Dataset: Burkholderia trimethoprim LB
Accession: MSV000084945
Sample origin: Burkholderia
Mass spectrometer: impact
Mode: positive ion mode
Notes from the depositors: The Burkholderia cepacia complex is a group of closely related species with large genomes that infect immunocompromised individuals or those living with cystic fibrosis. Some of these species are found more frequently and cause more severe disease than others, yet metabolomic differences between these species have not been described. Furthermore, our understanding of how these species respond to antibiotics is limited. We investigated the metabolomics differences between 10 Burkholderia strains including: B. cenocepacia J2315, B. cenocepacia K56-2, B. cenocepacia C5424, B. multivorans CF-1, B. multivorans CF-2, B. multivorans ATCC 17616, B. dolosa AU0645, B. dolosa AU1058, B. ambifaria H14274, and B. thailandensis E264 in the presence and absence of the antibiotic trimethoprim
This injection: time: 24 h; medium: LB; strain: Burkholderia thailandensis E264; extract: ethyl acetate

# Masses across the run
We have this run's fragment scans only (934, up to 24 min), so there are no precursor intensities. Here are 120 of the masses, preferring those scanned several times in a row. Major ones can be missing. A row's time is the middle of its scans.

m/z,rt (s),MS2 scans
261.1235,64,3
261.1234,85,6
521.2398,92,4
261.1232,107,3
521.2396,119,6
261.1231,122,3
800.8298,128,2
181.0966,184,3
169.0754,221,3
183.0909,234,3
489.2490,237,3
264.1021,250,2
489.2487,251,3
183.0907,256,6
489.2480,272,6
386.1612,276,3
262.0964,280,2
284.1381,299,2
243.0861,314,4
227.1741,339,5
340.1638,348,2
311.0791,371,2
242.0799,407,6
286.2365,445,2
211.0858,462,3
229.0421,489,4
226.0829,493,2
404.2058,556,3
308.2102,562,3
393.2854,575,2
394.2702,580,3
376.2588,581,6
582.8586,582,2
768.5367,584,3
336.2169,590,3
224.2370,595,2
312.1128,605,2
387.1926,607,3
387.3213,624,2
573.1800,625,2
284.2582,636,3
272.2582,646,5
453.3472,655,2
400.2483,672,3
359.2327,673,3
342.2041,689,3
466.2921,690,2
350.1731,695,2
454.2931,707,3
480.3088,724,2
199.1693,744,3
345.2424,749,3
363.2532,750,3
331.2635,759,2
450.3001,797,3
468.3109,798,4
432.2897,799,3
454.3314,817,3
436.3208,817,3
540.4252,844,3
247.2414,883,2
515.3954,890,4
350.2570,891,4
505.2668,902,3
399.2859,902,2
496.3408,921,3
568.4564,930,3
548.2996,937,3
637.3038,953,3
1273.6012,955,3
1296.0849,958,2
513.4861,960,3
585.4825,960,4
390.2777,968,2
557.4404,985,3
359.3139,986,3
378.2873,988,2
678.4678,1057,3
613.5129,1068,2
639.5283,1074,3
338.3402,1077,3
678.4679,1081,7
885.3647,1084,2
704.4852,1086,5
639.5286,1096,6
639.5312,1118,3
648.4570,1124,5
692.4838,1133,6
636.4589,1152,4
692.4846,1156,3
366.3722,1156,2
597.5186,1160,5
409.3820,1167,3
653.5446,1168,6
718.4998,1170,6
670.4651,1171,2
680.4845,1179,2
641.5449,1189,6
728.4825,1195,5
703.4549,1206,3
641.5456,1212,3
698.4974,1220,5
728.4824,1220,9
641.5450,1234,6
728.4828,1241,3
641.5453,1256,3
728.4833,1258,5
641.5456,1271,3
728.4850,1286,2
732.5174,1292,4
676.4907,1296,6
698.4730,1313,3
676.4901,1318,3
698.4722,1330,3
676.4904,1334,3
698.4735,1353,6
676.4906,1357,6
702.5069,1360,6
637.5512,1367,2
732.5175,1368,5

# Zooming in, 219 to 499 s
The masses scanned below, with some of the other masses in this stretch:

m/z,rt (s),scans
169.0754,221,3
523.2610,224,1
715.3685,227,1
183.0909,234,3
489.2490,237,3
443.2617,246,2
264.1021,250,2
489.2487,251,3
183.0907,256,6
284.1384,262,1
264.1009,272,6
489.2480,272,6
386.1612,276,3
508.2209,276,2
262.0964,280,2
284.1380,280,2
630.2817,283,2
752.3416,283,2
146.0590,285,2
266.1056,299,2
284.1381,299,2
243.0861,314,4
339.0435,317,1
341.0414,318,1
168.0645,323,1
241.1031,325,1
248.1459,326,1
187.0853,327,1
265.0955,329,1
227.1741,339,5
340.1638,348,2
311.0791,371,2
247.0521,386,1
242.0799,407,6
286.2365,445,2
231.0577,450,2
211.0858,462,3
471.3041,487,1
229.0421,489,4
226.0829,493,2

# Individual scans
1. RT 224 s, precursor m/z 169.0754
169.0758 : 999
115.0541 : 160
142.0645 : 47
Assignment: [M+H]+ of C11H8N2; best candidate, uncertain: Norharman, c1ccc2c(c1)[nH]c1cnccc12. Likely class: Indoles and derivatives.
Ranked candidates for C11H8N2 [M+H]+:
  Norharman, c1ccc2c(c1)[nH]c1cnccc12 0.54
  5-Carboline, c1ccc2c(c1)[nH]c1ccncc12 0.04
  other 0.42
Assigned peaks:
  115.0541 C9H7+
  142.0645 C10H8N+
  169.0758 C11H9N2+ precursor

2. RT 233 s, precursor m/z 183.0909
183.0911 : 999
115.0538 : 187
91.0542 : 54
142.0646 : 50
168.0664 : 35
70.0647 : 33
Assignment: [M+H]+ of C12H10N2; best candidate, uncertain: Harman, Cc1nccc2c1[nH]c1ccccc12.
Ranked candidates for C12H10N2 [M+H]+:
  Harman, Cc1nccc2c1[nH]c1ccccc12 0.63
  Marinoquinoline A, Cc1nc2ccccc2c2cc[nH]c12 0.05
  other 0.32
Assigned peaks:
  91.0542 C7H7+
  115.0538 C9H7+
  142.0646 C10H8N+
  183.0911 C12H11N2+ precursor

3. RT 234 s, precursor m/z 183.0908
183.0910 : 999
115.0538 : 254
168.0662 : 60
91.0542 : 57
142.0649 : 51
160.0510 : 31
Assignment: [M+H]+ of C12H10N2; best candidate, uncertain: Harman, Cc1nccc2c1[nH]c1ccccc12.
Ranked candidates for C12H10N2 [M+H]+:
  Harman, Cc1nccc2c1[nH]c1ccccc12 0.61
  other 0.39
Assigned peaks:
  91.0542 C7H7+
  115.0538 C9H7+
  142.0649 C10H8N+
  183.0910 C12H11N2+ precursor

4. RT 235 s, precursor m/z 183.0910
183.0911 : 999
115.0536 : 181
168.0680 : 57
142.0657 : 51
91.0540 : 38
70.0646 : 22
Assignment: [M+H]+ of C12H10N2, probably Harman, Cc1nccc2c1[nH]c1ccccc12. Likely class: Harmala alkaloids.
Ranked candidates for C12H10N2 [M+H]+:
  Harman, Cc1nccc2c1[nH]c1ccccc12 0.89
  other 0.11
Assigned peaks:
  91.0540 C7H7+
  115.0536 C9H7+
  142.0657 C10H8N+
  183.0911 C12H11N2+ precursor

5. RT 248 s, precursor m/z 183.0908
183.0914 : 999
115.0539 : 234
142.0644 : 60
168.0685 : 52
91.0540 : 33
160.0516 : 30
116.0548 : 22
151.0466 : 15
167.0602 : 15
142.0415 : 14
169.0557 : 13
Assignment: [M+H]+ of C12H10N2, probably Harman, Cc1nccc2c1[nH]c1ccccc12. Likely class: Harmala alkaloids.
Ranked candidates for C12H10N2 [M+H]+:
  Harman, Cc1nccc2c1[nH]c1ccccc12 0.90
  other 0.10
Assigned peaks:
  91.0540 C7H7+
  115.0539 C9H7+
  142.0644 C10H8N+
  167.0602 C11H7N2+
  183.0914 C12H11N2+ precursor

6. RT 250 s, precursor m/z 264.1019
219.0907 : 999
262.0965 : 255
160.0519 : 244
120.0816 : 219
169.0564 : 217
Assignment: Formula candidates: C9H18N3O4S+ 0.19. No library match.

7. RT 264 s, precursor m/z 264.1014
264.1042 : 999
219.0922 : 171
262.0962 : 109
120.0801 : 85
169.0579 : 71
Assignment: Ion formula probably C17H14NO2+. A better scan would help confirm this.

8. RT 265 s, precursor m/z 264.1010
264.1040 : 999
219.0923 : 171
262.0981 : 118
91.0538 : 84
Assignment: Ion formula probably C17H14NO2+. A better scan would help confirm this.

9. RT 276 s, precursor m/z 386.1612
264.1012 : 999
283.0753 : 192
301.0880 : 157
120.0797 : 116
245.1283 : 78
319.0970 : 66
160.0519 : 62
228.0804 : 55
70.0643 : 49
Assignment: Formula candidates: C21H25ClN3O2+ 0.61. If right, neutral C21H24ClN3O2, [M+H]+. If C21H25ClN3O2+: fragments: 319.0970 C20H16ClN2+, 264.1012 C17H14NO2+, 228.0804 C11H15ClNO2+, 120.0797 C8H10N+, 70.0643 C4H8N+. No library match.

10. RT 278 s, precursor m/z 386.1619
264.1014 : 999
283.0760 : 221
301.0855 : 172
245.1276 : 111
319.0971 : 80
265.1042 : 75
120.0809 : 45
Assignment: Formula candidates: C21H24NO6+ 0.25. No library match.

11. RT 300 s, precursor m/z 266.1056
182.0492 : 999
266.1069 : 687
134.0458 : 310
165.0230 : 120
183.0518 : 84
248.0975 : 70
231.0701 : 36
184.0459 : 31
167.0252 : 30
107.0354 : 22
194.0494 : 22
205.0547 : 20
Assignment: [M+H]+ of C11H15N5OS, probably CSc1nc(NCC=C(C)CO)c2[nH]cnc2n1. Likely class: Imidazopyrimidines.
Ranked candidates for C11H15N5OS [M+H]+:
  CSc1nc(NCC=C(C)CO)c2[nH]cnc2n1 0.73
  other 0.27
Assigned peaks:
  134.0458 C5H4N5+
  165.0230 C6H5N4S+ from *c1nc(SC)nc2nc[nH]c12
  182.0492 C6H8N5S+ from *Nc1nc(SC)nc2nc[nH]c12
  248.0975 C11H14N5S+
  266.1069 C11H16N5OS+ precursor

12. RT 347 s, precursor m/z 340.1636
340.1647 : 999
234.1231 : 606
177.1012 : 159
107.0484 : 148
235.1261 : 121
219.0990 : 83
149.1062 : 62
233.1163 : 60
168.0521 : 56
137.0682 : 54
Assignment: Ion formula probably C19H22N3O3+.
Assigned peaks:
  107.0484 C7H7O+
  149.1062 C9H13N2+
  177.1012 C10H13N2O+
  233.1163 C14H17O3+
  234.1231 C12H16N3O2+
  340.1647 C19H22N3O3+ precursor

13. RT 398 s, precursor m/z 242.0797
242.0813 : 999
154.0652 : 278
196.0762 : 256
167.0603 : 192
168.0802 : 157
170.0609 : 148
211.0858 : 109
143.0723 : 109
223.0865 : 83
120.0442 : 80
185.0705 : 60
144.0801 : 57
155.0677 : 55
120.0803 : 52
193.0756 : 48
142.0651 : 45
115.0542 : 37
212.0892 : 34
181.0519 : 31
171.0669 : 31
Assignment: Likely formula C14H11NO3 ([M+H]+, ion C14H12NO3+).
Assigned peaks:
  115.0542 C9H7+
  120.0442 C7H6NO+
  142.0651 C10H8N+
  144.0801 C10H10N+
  154.0652 C11H8N+
  168.0802 C12H10N+
  170.0609 C11H8NO+
  196.0762 C13H10NO+
  242.0813 C14H12NO3+ precursor

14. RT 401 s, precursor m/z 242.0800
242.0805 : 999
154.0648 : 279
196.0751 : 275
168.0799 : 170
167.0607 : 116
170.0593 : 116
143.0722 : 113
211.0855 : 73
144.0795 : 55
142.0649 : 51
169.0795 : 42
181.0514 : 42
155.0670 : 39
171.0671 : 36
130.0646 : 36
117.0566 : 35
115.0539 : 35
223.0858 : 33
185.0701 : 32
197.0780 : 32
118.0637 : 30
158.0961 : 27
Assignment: Likely formula C14H11NO3 ([M+H]+, ion C14H12NO3+).
Assigned peaks:
  115.0539 C9H7+
  118.0637 C8H8N+
  130.0646 C9H8N+
  142.0649 C10H8N+
  144.0795 C10H10N+
  154.0648 C11H8N+
  158.0961 C11H12N+
  168.0799 C12H10N+
  170.0593 C11H8NO+
  196.0751 C13H10NO+
  242.0805 C14H12NO3+ precursor

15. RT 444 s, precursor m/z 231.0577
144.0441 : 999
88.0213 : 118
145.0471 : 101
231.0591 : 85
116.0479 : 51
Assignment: [M+H]+ of C12H10N2OS; best candidate, uncertain: 3-(4,5-dihydro-1,3-thiazole-2-carbonyl)-1H-indole, O=C(C1=NCCS1)c1c[nH]c2ccccc12. Likely class: Indoles and derivatives.
Ranked candidates for C12H10N2OS [M+H]+:
  3-(4,5-dihydro-1,3-thiazole-2-carbonyl)-1H-indole, O=C(C1=NCCS1)c1c[nH]c2ccccc12 0.56
  other 0.44
Assigned peaks:
  88.0213 C3H6NS+
  116.0479 C8H6N+
  144.0441 C9H6NO+
  231.0591 C12H11N2OS+ precursor

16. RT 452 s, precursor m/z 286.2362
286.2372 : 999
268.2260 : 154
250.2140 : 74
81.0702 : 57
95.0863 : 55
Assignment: Likely formula C16H31NO3 ([M+H]+, ion C16H32NO3+).
Assigned peaks:
  81.0702 C6H9+
  95.0863 C7H11+
  250.2140 C16H28NO+
  268.2260 C16H30NO2+
  286.2372 C16H32NO3+ precursor

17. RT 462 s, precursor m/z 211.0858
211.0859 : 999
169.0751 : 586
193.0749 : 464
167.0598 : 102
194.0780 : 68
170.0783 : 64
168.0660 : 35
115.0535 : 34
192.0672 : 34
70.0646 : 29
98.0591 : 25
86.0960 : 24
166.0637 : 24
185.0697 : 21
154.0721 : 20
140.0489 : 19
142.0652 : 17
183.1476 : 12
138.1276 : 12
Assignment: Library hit: 1-acetyl beta carboline; C13H10N2O; [M+H]+; CC(=O)c1nccc2c1[nH]c1ccccc12. Compound class: Harmala alkaloids.
Assigned peaks:
  166.0637 C12H8N+
  167.0598 C11H7N2+
  169.0751 C11H9N2+
  185.0697 C11H9N2O+
  193.0749 C13H9N2+
  211.0859 C13H11N2O+ precursor

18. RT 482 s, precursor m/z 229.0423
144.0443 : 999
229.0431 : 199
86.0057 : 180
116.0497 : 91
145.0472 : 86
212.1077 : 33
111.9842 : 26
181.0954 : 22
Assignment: Likely formula C12H8N2OS ([M+H]+, ion C12H9N2OS+). Likely class: Indoles and derivatives.
Assigned peaks:
  86.0057 C3H4NS+
  116.0497 C8H6N+
  144.0443 C9H6NO+
  229.0431 C12H9N2OS+ precursor

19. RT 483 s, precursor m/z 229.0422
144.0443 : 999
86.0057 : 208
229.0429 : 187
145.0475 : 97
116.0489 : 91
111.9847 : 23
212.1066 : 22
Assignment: Likely formula C12H8N2OS ([M+H]+, ion C12H9N2OS+). Likely class: Indoles and derivatives.
Assigned peaks:
  86.0057 C3H4NS+
  116.0489 C8H6N+
  144.0443 C9H6NO+
  229.0429 C12H9N2OS+ precursor

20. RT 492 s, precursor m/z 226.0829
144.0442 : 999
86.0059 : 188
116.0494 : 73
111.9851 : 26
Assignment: Ion formula probably C12H13NNaO2+. Likely class: Indoles and derivatives.
Ranked candidates for C12H13NO2 [M+Na]+:
  propan-2-yl 1H-indole-3-carboxylate, CC(C)OC(=O)c1c[nH]c2ccccc12 0.13
  propyl 1H-indole-3-carboxylate, CCCOC(=O)c1c[nH]c2ccccc12 0.04
  other 0.83
Assigned peaks:
  116.0494 C8H6N+
  144.0442 C9H6NO+

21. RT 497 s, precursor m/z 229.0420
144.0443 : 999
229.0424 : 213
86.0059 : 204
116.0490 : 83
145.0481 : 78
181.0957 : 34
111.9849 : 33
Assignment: Likely formula C12H8N2OS ([M+H]+, ion C12H9N2OS+). Likely class: Indoles and derivatives.
Assigned peaks:
  86.0059 C3H4NS+
  116.0490 C8H6N+
  144.0443 C9H6NO+
  229.0424 C12H9N2OS+ precursor

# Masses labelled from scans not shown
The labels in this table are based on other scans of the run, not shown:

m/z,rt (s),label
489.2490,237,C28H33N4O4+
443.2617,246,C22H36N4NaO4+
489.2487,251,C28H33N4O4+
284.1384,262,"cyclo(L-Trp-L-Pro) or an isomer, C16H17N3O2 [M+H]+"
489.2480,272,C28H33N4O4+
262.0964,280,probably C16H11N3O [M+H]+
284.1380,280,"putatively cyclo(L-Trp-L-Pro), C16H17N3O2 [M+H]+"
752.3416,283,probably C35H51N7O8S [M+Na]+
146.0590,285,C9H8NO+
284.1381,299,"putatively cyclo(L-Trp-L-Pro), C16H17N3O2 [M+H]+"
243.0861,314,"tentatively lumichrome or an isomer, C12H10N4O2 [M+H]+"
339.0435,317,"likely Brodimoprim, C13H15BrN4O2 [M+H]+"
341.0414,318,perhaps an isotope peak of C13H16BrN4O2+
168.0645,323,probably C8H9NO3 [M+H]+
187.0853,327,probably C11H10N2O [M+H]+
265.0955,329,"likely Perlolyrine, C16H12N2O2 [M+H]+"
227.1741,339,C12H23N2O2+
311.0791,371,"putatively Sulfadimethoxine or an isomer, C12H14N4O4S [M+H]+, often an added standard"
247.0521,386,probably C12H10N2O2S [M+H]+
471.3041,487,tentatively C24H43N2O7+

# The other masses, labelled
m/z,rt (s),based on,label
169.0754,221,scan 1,"tentatively Norharman, C11H8N2 [M+H]+"
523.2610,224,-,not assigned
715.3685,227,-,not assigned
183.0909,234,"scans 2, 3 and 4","likely Harman, C12H10N2 [M+H]+"
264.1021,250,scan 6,not assigned
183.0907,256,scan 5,"likely Harman, C12H10N2 [M+H]+"
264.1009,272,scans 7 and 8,tentatively C17H14NO2+
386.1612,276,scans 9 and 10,not assigned
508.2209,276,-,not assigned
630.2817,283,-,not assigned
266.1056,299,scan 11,"likely CSc1nc(NCC=C(C)CO)c2[nH]cnc2n1, C11H15N5OS [M+H]+"
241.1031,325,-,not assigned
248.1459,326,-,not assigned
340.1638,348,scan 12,tentatively C19H22N3O3+
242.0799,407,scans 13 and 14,probably C14H11NO3 [M+H]+
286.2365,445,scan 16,probably C16H31NO3 [M+H]+
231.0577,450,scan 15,"tentatively 3-(4,5-dihydro-1,3-thiazole-2-carbonyl)-1H-indole, C12H10N2OS [M+H]+"
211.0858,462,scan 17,"putatively 1-acetyl beta carboline, C13H10N2O [M+H]+"
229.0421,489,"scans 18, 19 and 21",probably C12H8N2OS [M+H]+
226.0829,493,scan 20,tentatively C12H13NNaO2+